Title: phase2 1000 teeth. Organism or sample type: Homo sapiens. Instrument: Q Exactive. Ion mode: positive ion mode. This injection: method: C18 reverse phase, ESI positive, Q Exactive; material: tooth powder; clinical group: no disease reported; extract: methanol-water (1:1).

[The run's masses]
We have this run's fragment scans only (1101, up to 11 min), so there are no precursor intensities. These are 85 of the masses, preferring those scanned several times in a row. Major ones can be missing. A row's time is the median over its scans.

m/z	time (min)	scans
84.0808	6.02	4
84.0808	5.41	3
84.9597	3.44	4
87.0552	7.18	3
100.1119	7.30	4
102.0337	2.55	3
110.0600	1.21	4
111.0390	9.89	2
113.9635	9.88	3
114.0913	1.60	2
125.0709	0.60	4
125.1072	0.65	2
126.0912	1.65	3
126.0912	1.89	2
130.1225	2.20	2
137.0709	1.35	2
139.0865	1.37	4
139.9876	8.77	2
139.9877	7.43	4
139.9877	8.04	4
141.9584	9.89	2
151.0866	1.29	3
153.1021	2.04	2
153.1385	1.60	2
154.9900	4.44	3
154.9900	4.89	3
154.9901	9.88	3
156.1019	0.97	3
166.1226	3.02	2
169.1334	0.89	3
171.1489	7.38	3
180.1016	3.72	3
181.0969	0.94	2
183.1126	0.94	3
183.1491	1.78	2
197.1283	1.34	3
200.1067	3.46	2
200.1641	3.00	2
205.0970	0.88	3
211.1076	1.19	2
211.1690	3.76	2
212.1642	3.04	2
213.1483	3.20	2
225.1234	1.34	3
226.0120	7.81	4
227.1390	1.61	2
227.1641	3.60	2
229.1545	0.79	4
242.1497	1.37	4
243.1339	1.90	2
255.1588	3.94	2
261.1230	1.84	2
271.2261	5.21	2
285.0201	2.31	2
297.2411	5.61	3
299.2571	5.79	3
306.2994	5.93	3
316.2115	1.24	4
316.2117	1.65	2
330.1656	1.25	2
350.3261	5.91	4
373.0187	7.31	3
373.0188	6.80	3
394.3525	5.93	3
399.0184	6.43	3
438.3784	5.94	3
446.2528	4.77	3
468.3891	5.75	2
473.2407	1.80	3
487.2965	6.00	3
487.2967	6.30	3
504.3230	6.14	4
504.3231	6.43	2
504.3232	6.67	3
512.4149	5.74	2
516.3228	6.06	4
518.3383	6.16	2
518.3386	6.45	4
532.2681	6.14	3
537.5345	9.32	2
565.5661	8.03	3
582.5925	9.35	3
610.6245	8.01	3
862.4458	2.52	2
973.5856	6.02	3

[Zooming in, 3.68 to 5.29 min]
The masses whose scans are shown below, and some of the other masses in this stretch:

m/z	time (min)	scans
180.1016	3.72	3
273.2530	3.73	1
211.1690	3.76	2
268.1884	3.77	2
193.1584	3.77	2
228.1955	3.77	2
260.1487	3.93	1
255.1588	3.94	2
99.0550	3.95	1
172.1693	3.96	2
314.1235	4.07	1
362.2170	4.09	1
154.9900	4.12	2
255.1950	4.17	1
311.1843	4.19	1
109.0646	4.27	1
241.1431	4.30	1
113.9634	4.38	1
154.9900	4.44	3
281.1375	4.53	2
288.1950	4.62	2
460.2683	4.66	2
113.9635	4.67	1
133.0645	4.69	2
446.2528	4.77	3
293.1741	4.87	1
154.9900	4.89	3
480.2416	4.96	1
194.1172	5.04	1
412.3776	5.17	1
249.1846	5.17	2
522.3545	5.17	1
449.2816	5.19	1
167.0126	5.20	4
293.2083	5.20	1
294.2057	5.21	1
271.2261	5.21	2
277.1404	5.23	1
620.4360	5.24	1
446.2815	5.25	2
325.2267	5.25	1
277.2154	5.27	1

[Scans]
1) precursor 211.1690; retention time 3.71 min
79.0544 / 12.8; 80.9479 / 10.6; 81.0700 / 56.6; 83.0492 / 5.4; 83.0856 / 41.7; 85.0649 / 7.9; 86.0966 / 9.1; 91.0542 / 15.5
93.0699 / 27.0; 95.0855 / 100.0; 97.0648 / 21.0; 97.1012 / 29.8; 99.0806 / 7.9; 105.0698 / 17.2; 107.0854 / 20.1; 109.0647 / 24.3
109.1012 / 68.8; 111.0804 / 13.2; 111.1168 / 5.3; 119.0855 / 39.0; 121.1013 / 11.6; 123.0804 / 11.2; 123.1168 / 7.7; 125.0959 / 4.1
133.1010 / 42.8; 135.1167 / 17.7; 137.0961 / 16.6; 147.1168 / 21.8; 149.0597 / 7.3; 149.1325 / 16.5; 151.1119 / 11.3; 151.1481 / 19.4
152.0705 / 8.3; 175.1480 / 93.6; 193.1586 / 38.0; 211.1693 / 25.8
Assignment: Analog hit: 3-hydroxylauric acid | CCCCCCCCCC(O)CC(=O)O | [M+H-H2O]+ | delta +12.0000 | +C. 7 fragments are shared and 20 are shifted. Ion formula C13H23O2+. The formula is firmer than the structure.
Peak formulas, by exact mass:
79.0544 C6H7+
81.0700 C6H9+
83.0492 C5H7O+
83.0856 C6H11+
85.0649 C5H9O+
91.0542 C7H7+
93.0699 C7H9+
95.0855 C7H11+
97.0648 C6H9O+
97.1012 C7H13+
99.0806 C6H11O+
105.0698 C8H9+
107.0854 C8H11+
109.0647 C7H9O+
109.1012 C8H13+
111.0804 C7H11O+
111.1168 C8H15+
121.1013 C9H13+ (C4H10O2 lost)
123.0804 C8H11O+ (C5H12O lost)
123.1168 C9H15+ (C4H8O2 lost)
125.0959 C8H13O+ (C5H10O lost)
133.1010 C10H13+
135.1167 C10H15+ (C3H8O2 lost)
137.0961 C9H13O+ (C4H10O lost)
147.1168 C11H15+
149.1325 C11H17+ (C2H6O2 lost)
151.1119 C10H15O+ (C3H8O lost)
151.1481 C11H19+ (C2H4O2 lost)
175.1480 C13H19+ (2 H2O lost)
193.1586 C13H21O+ (H2O lost)
211.1693 C13H23O2+ precursor

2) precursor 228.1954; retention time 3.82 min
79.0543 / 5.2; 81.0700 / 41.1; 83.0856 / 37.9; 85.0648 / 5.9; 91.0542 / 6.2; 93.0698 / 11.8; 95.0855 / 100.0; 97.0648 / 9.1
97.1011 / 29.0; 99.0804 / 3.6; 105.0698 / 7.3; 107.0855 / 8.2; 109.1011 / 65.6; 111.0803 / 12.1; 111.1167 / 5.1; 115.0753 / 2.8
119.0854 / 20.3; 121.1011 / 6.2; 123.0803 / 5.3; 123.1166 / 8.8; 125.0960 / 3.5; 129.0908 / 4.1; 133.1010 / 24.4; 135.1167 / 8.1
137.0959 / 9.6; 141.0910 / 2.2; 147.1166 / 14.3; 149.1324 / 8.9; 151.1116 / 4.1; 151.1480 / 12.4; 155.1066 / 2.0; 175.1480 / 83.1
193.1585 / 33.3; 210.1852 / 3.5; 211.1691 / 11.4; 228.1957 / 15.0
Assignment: Ion formula C13H26NO2+; adduct and structure open. Class: Fatty Acyls.
Peak formulas, by exact mass:
79.0543 C6H7+
81.0700 C6H9+
83.0856 C6H11+
85.0648 C5H9O+
91.0542 C7H7+
93.0698 C7H9+
95.0855 C7H11+
97.0648 C6H9O+
97.1011 C7H13+
105.0698 C8H9+
107.0855 C8H11+
109.1011 C8H13+
111.0803 C7H11O+
111.1167 C8H15+
119.0854 C9H11+
121.1011 C9H13+
123.0803 C8H11O+
123.1166 C9H15+
129.0908 C7H13O2+ (C6H13N lost)
133.1010 C10H13+
135.1167 C10H15+
147.1166 C11H15+
149.1324 C11H17+
151.1116 C10H15O+
151.1480 C11H19+ (C2H7NO2 lost)
175.1480 C13H19+ (2 H2O + NH3 lost)
193.1585 C13H21O+ (H2O + NH3 lost)
211.1691 C13H23O2+ (NH3 lost)
228.1957 C13H26NO2+ precursor

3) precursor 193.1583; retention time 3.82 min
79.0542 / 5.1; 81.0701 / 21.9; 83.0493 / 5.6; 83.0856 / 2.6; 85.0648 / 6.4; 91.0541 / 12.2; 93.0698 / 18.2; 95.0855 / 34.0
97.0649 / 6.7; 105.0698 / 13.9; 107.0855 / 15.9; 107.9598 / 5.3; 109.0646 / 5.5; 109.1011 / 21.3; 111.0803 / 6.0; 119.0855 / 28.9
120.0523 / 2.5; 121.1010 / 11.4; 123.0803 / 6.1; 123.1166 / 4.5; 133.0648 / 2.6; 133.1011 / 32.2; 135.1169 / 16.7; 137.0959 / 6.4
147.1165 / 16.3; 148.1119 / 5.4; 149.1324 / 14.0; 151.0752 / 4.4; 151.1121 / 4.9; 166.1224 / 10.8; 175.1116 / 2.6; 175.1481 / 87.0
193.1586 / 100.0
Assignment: Ion formula C13H21O+; adduct and structure open. Possibly formed in the source.
Peak formulas, by exact mass:
79.0542 C6H7+
81.0701 C6H9+
83.0493 C5H7O+
85.0648 C5H9O+
91.0541 C7H7+
93.0698 C7H9+
95.0855 C7H11+ (C6H10O lost)
97.0649 C6H9O+ (C7H12 lost)
105.0698 C8H9+ (C5H12O lost)
107.0855 C8H11+ (C5H10O lost)
109.0646 C7H9O+ (C6H12 lost)
109.1011 C8H13+ (C5H8O lost)
111.0803 C7H11O+ (C6H10 lost)
119.0855 C9H11+ (C4H10O lost)
121.1010 C9H13+ (C4H8O lost)
123.0803 C8H11O+ (C5H10 lost)
123.1166 C9H15+ (C4H6O lost)
133.1011 C10H13+ (C3H8O lost)
135.1169 C10H15+ (C3H6O lost)
137.0959 C9H13O+ (C4H8 lost)
147.1165 C11H15+ (C2H6O lost)
149.1324 C11H17+ (C2H4O lost)
151.1121 C10H15O+ (C3H6 lost)
175.1481 C13H19+ (H2O lost)
193.1586 C13H21O+ precursor

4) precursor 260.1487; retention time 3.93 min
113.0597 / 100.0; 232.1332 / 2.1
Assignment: Best ion formula, uncertain: C12H22NO5+.
Peak formulas, by exact mass:
113.0597 C6H9O2+

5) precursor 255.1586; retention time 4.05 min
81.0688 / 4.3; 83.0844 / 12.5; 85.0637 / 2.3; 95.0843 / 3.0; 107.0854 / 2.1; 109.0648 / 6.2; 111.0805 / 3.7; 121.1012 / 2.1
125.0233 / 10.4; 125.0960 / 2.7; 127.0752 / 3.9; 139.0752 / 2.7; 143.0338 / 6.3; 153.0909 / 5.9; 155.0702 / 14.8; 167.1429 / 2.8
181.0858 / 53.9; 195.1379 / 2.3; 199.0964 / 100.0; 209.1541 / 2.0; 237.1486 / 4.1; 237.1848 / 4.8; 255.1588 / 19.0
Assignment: Ion formula C14H23O4+; adduct and structure open.
Peak formulas, by exact mass:
81.0688 C6H9+
109.0648 C7H9O+
125.0233 C6H5O3+
143.0338 C6H7O4+
153.0909 C9H13O2+
155.0702 C8H11O3+
181.0858 C10H13O3+ (C4H10O lost)
199.0964 C10H15O4+ (C4H8 lost)
237.1486 C14H21O3+ (H2O lost)
255.1588 C14H23O4+ precursor

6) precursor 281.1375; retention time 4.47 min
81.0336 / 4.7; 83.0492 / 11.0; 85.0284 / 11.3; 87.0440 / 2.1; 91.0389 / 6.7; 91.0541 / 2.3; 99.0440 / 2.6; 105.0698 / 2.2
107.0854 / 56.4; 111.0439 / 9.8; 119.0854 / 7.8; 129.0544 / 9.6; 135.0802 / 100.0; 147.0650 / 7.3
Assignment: Ion formula C15H21O5+; adduct and structure open.
Structure candidates for C15H22O6 [M+H-H2O]+, most likely first:
Cc1ccc(C2OC(CO)C(O)C(C(O)CO)O2)cc1C (0.09)
Cc1ccc(C2OCC(O)C(C(O)C(O)CO)O2)c(C)c1 (0.05)
other (0.86)
Peak formulas, by exact mass:
81.0336 C5H5O+
83.0492 C5H7O+
85.0284 C4H5O2+
91.0389 C3H7O3+
107.0854 C8H11+
111.0439 C6H7O2+
119.0854 C9H11+
129.0544 C6H9O3+
135.0802 C9H11O+
147.0650 C6H11O4+

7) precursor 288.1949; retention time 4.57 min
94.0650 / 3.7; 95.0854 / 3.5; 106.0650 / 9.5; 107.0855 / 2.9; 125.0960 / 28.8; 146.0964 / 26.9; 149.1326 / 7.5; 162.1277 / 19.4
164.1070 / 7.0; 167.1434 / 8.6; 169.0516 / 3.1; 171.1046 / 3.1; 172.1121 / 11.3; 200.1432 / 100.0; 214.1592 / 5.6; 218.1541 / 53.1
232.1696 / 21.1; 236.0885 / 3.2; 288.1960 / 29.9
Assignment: Ion formula C18H26NO2+; adduct and structure open.
Peak formulas, by exact mass:
106.0650 C7H8N+
125.0960 C8H13O+
146.0964 C10H12N+
149.1326 C11H17+
162.1277 C11H16N+
164.1070 C10H14NO+
167.1434 C11H19O+
172.1121 C12H14N+
200.1432 C14H18N+ (C4H8O2 lost)
214.1592 C15H20N+ (C3H6O2 lost)
218.1541 C14H20NO+ (C4H6O lost)
232.1696 C15H22NO+ (C3H4O lost)
288.1960 C18H26NO2+ precursor

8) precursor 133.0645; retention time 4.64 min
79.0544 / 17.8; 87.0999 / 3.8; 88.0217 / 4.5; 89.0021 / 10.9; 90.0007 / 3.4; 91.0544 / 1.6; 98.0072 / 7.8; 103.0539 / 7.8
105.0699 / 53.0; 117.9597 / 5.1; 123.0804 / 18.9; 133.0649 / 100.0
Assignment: Ion formula C9H9O+; adduct and structure open. Class: Benzene and substituted derivatives.
Peak formulas, by exact mass:
79.0544 C6H7+ (C3H2O lost)
103.0539 C8H7+ (CH2O lost)
105.0699 C8H9+ (CO lost)
133.0649 C9H9O+ precursor

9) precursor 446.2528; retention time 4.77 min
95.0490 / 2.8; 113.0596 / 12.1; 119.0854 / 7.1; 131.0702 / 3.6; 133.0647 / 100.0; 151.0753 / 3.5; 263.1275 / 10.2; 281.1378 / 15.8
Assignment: C25H36NO6+; most likely C25H32O6 as [M+NH4]+. No structure assigned.
Structure candidates for C25H32O6 [M+NH4]+, most likely first:
Cc1ccc(C2OC3COC(c4ccc(C(C)C)cc4)OC3C(C(O)CO)O2)cc1C (0.18)
Cc1ccc(C2OCC3OC(c4ccc(C(C)C)cc4)OC(C(O)CO)C3O2)cc1C (0.10)
Cc1ccc(C2OC(C(O)CO)C3OC(c4ccc(C)c(C)c4)OC(C)C3O2)cc1C (0.05)
other (0.67)
Peak formulas, by exact mass:
113.0596 C6H9O2+
119.0854 C9H11+
133.0647 C9H9O+
263.1275 C15H19O4+
281.1378 C15H21O5+

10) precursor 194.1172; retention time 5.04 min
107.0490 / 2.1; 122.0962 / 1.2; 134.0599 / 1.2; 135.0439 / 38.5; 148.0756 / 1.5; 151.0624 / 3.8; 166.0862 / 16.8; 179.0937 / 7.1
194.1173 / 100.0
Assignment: Ion formula C11H16NO2+; adduct and structure open.
Structure candidates, most likely first:
Ethyl 4-(dimethylamino)benzoate, CCOC(=O)c1ccc(N(C)C)cc1 as [M+H]+ (0.24)
2-ethoxy-4-[1-hydroxy-2-(methylamino)ethyl]phenol, CCOc1cc(C(O)CNC)ccc1O as [M+H-H2O]+ (0.07)
other (0.69)
Peak formulas, by exact mass:
107.0490 C7H7O+ (C4H9NO lost)
135.0439 C8H7O2+ (C3H9N lost)
166.0862 C9H12NO2+ (C2H4 lost)
179.0937 C10H13NO2+•
194.1173 C11H16NO2+ precursor

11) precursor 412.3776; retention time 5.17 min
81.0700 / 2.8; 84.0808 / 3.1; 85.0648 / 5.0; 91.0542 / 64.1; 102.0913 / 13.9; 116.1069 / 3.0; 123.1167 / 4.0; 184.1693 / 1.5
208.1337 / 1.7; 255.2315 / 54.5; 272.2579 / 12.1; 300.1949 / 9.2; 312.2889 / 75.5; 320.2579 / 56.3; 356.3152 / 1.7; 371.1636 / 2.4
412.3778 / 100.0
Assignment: C25H50NO3+; most likely C25H49NO3 as [M+H]+. No structure assigned. This scan alone may not settle the call.
Structure candidates for C25H49NO3 [M+H]+, most likely first:
CCCCCCCCCCCCCC(=O)OCCN1C(C)(C)CC(O)CC1(C)C (in silico) (0.16)
other (0.84)
Peak formulas, by exact mass:
84.0808 C5H10N+
85.0648 C5H9O+
91.0542 C7H7+
102.0913 C5H12NO+
123.1167 C9H15+
255.2315 C16H31O2+
272.2579 C16H34NO2+
312.2889 C19H38NO2+
412.3778 C25H50NO3+ precursor

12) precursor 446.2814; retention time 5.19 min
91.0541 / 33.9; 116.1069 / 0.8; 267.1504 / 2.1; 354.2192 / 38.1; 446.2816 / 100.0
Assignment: [M]+ of C27H41ClNO2; best candidate, uncertain: Strepthonium A, CC(C)(C)CC(C)(C)c1ccc(OCCOCC[N+](C)(C)Cc2ccccc2)c(Cl)c1. Class: Benzene and substituted derivatives.
Structure candidates for C27H41ClNO2 [M]+, most likely first:
Strepthonium A, CC(C)(C)CC(C)(C)c1ccc(OCCOCC[N+](C)(C)Cc2ccccc2)c(Cl)c1 (0.65)
other (0.35)
Peak formulas, by exact mass:
91.0541 C7H7+
267.1504 C16H24ClO+
354.2192 C20H33ClNO2+ (C7H8 lost)
446.2816 C27H41ClNO2+ precursor

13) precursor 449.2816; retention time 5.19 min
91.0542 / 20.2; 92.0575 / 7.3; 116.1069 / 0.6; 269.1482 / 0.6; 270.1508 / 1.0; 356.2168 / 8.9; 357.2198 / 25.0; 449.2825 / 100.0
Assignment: Fragments with one fitting formula: 91.0542 C7H7+. Tentative formulas, best first: C25H41N2O3S+ 0.08. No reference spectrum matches.

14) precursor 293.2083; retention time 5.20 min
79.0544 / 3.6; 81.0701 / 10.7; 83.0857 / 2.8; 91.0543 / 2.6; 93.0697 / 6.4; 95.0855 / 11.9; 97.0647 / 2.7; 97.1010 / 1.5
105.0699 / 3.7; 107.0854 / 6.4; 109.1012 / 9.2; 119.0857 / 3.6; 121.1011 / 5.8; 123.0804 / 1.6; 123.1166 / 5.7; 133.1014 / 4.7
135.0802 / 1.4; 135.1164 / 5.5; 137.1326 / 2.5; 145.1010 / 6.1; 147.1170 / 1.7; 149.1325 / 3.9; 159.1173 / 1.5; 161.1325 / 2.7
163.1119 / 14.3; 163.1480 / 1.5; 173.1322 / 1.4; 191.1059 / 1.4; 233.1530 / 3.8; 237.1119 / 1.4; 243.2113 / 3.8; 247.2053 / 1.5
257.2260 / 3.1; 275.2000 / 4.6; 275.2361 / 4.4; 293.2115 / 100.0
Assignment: Fragments with one fitting formula: 137.1326 C10H17+, 123.1166 C9H15+, 109.1012 C8H13+, 97.1010 C7H13+, 97.0647 C6H9O+, 95.0855 C7H11+, 93.0697 C7H9+, 91.0543 C7H7+, 83.0857 C6H11+, 81.0701 C6H9+, 79.0544 C6H7+. No confident formula. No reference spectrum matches. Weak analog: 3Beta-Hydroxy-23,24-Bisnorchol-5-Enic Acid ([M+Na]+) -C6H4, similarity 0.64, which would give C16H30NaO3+.

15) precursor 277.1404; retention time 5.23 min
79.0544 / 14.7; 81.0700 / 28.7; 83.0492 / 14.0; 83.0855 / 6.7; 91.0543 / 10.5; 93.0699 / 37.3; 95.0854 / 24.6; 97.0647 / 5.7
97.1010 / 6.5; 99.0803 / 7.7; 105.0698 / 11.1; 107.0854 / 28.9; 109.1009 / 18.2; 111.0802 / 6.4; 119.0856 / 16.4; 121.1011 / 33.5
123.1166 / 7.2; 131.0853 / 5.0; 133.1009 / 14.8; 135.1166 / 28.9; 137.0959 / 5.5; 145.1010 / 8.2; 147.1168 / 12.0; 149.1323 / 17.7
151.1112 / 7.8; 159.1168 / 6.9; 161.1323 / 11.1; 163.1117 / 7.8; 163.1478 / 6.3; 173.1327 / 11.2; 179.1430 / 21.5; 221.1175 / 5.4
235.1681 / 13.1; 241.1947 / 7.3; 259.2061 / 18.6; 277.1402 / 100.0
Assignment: C14H22NaO4+; most likely C14H22O4 as [M+Na]+. No structure assigned. This scan alone may not settle the call.
Peak formulas, by exact mass:
79.0544 C6H7+
81.0700 C6H9+
83.0492 C5H7O+
83.0855 C6H11+
91.0543 C7H7+
93.0699 C7H9+
95.0854 C7H11+
97.0647 C6H9O+
97.1010 C7H13+
99.0803 C6H11O+
105.0698 C8H9+
107.0854 C8H11+
109.1009 C8H13+
111.0802 C7H11O+
119.0856 C9H11+
121.1011 C9H13+
123.1166 C9H15+
131.0853 C10H11+
133.1009 C10H13+
135.1166 C10H15+
137.0959 C9H13O+
145.1010 C11H13+
147.1168 C11H15+
149.1323 C11H17+
151.1112 C10H15O+
159.1168 C12H15+
161.1323 C12H17+
163.1117 C11H15O+
163.1478 C12H19+
173.1327 C13H17+
179.1430 C12H19O+ (C2H3NaO3 lost)
221.1175 C13H17O3+
277.1402 C14H22NaO4+ precursor

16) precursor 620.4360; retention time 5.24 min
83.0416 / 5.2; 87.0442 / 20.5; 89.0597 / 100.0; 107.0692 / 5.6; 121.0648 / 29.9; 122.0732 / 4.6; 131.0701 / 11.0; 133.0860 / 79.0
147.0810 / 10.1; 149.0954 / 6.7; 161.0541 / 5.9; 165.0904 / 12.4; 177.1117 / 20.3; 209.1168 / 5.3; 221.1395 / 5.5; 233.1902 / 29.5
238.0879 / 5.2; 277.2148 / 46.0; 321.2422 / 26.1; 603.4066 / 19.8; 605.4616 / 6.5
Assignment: [M+NH4]+ of C32H58O10; best candidate, uncertain: Igepal CA, CC(C)(C)CC(C)(C)c1ccc(OCCOCCOCCOCCOCCOCCOCCOCCOCCO)cc1.
Structure candidates for C32H58O10 [M+NH4]+, most likely first:
Igepal CA, CC(C)(C)CC(C)(C)c1ccc(OCCOCCOCCOCCOCCOCCOCCOCCOCCO)cc1 (0.55)
CCCCCCCCc1ccc(OCCOCCOCCOCCOCCOCCOCCOCCOCCO)cc1 (0.13)
other (0.32)
Peak formulas, by exact mass:
87.0442 C4H7O2+
89.0597 C4H9O2+
107.0692 C4H11O3+
121.0648 C8H9O+
131.0701 C6H11O3+
133.0860 C6H13O3+
147.0810 C10H11O+
149.0954 C10H13O+
165.0904 C10H13O2+
177.1117 C8H17O4+
209.1168 C12H17O3+
233.1902 C16H25O+
277.2148 C18H29O2+
321.2422 C20H33O3+

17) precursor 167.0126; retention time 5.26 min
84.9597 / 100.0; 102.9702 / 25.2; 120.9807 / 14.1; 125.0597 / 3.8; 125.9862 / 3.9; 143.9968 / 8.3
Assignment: Reads as inorganic or metal-containing ion.

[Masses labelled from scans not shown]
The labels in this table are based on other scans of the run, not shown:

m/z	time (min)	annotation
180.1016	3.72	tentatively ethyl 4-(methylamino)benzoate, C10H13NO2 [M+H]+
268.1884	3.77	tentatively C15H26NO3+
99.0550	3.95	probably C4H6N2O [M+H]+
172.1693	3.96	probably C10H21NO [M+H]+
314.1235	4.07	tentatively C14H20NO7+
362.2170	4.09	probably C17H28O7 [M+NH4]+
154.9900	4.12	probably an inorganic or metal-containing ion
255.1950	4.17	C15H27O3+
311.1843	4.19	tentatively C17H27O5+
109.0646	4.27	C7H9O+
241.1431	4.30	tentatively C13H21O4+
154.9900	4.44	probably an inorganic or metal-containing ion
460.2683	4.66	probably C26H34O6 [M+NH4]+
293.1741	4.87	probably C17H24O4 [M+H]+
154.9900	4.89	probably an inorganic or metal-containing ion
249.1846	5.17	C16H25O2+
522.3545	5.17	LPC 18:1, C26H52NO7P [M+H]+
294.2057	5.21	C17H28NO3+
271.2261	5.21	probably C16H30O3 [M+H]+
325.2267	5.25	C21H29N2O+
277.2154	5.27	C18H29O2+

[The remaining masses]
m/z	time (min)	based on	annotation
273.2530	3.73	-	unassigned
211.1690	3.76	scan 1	C13H23O2+
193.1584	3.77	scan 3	C13H21O+
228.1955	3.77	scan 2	C13H26NO2+
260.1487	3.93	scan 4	tentatively C12H22NO5+
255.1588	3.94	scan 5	C14H23O4+
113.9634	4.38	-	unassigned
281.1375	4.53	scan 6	C15H21O5+
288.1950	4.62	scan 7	C18H26NO2+
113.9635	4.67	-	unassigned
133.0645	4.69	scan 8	C9H9O+
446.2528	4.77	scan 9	probably C25H32O6 [M+NH4]+
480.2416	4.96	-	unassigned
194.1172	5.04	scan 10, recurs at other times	C11H16NO2+ (perhaps background, or a peak's tail)
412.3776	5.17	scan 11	probably C25H49NO3 [M+H]+
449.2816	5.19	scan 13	unassigned
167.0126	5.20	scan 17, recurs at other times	probably an inorganic or metal-containing ion (perhaps background, or a peak's tail)
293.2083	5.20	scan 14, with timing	probably [M+Na]+ of the molecule that gives 271.2261 (C16H30O3)
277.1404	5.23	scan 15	probably C14H22O4 [M+Na]+
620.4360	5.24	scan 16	tentatively Igepal CA, C32H58O10 [M+NH4]+, usually a lab contaminant
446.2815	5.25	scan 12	tentatively Strepthonium A, C27H41ClNO2 [M]+

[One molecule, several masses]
- At 5.21 min, 2 masses probably come from one molecule, C16H30O3: 271.2261 [M+H]+ and 293.2083 [M+Na]+.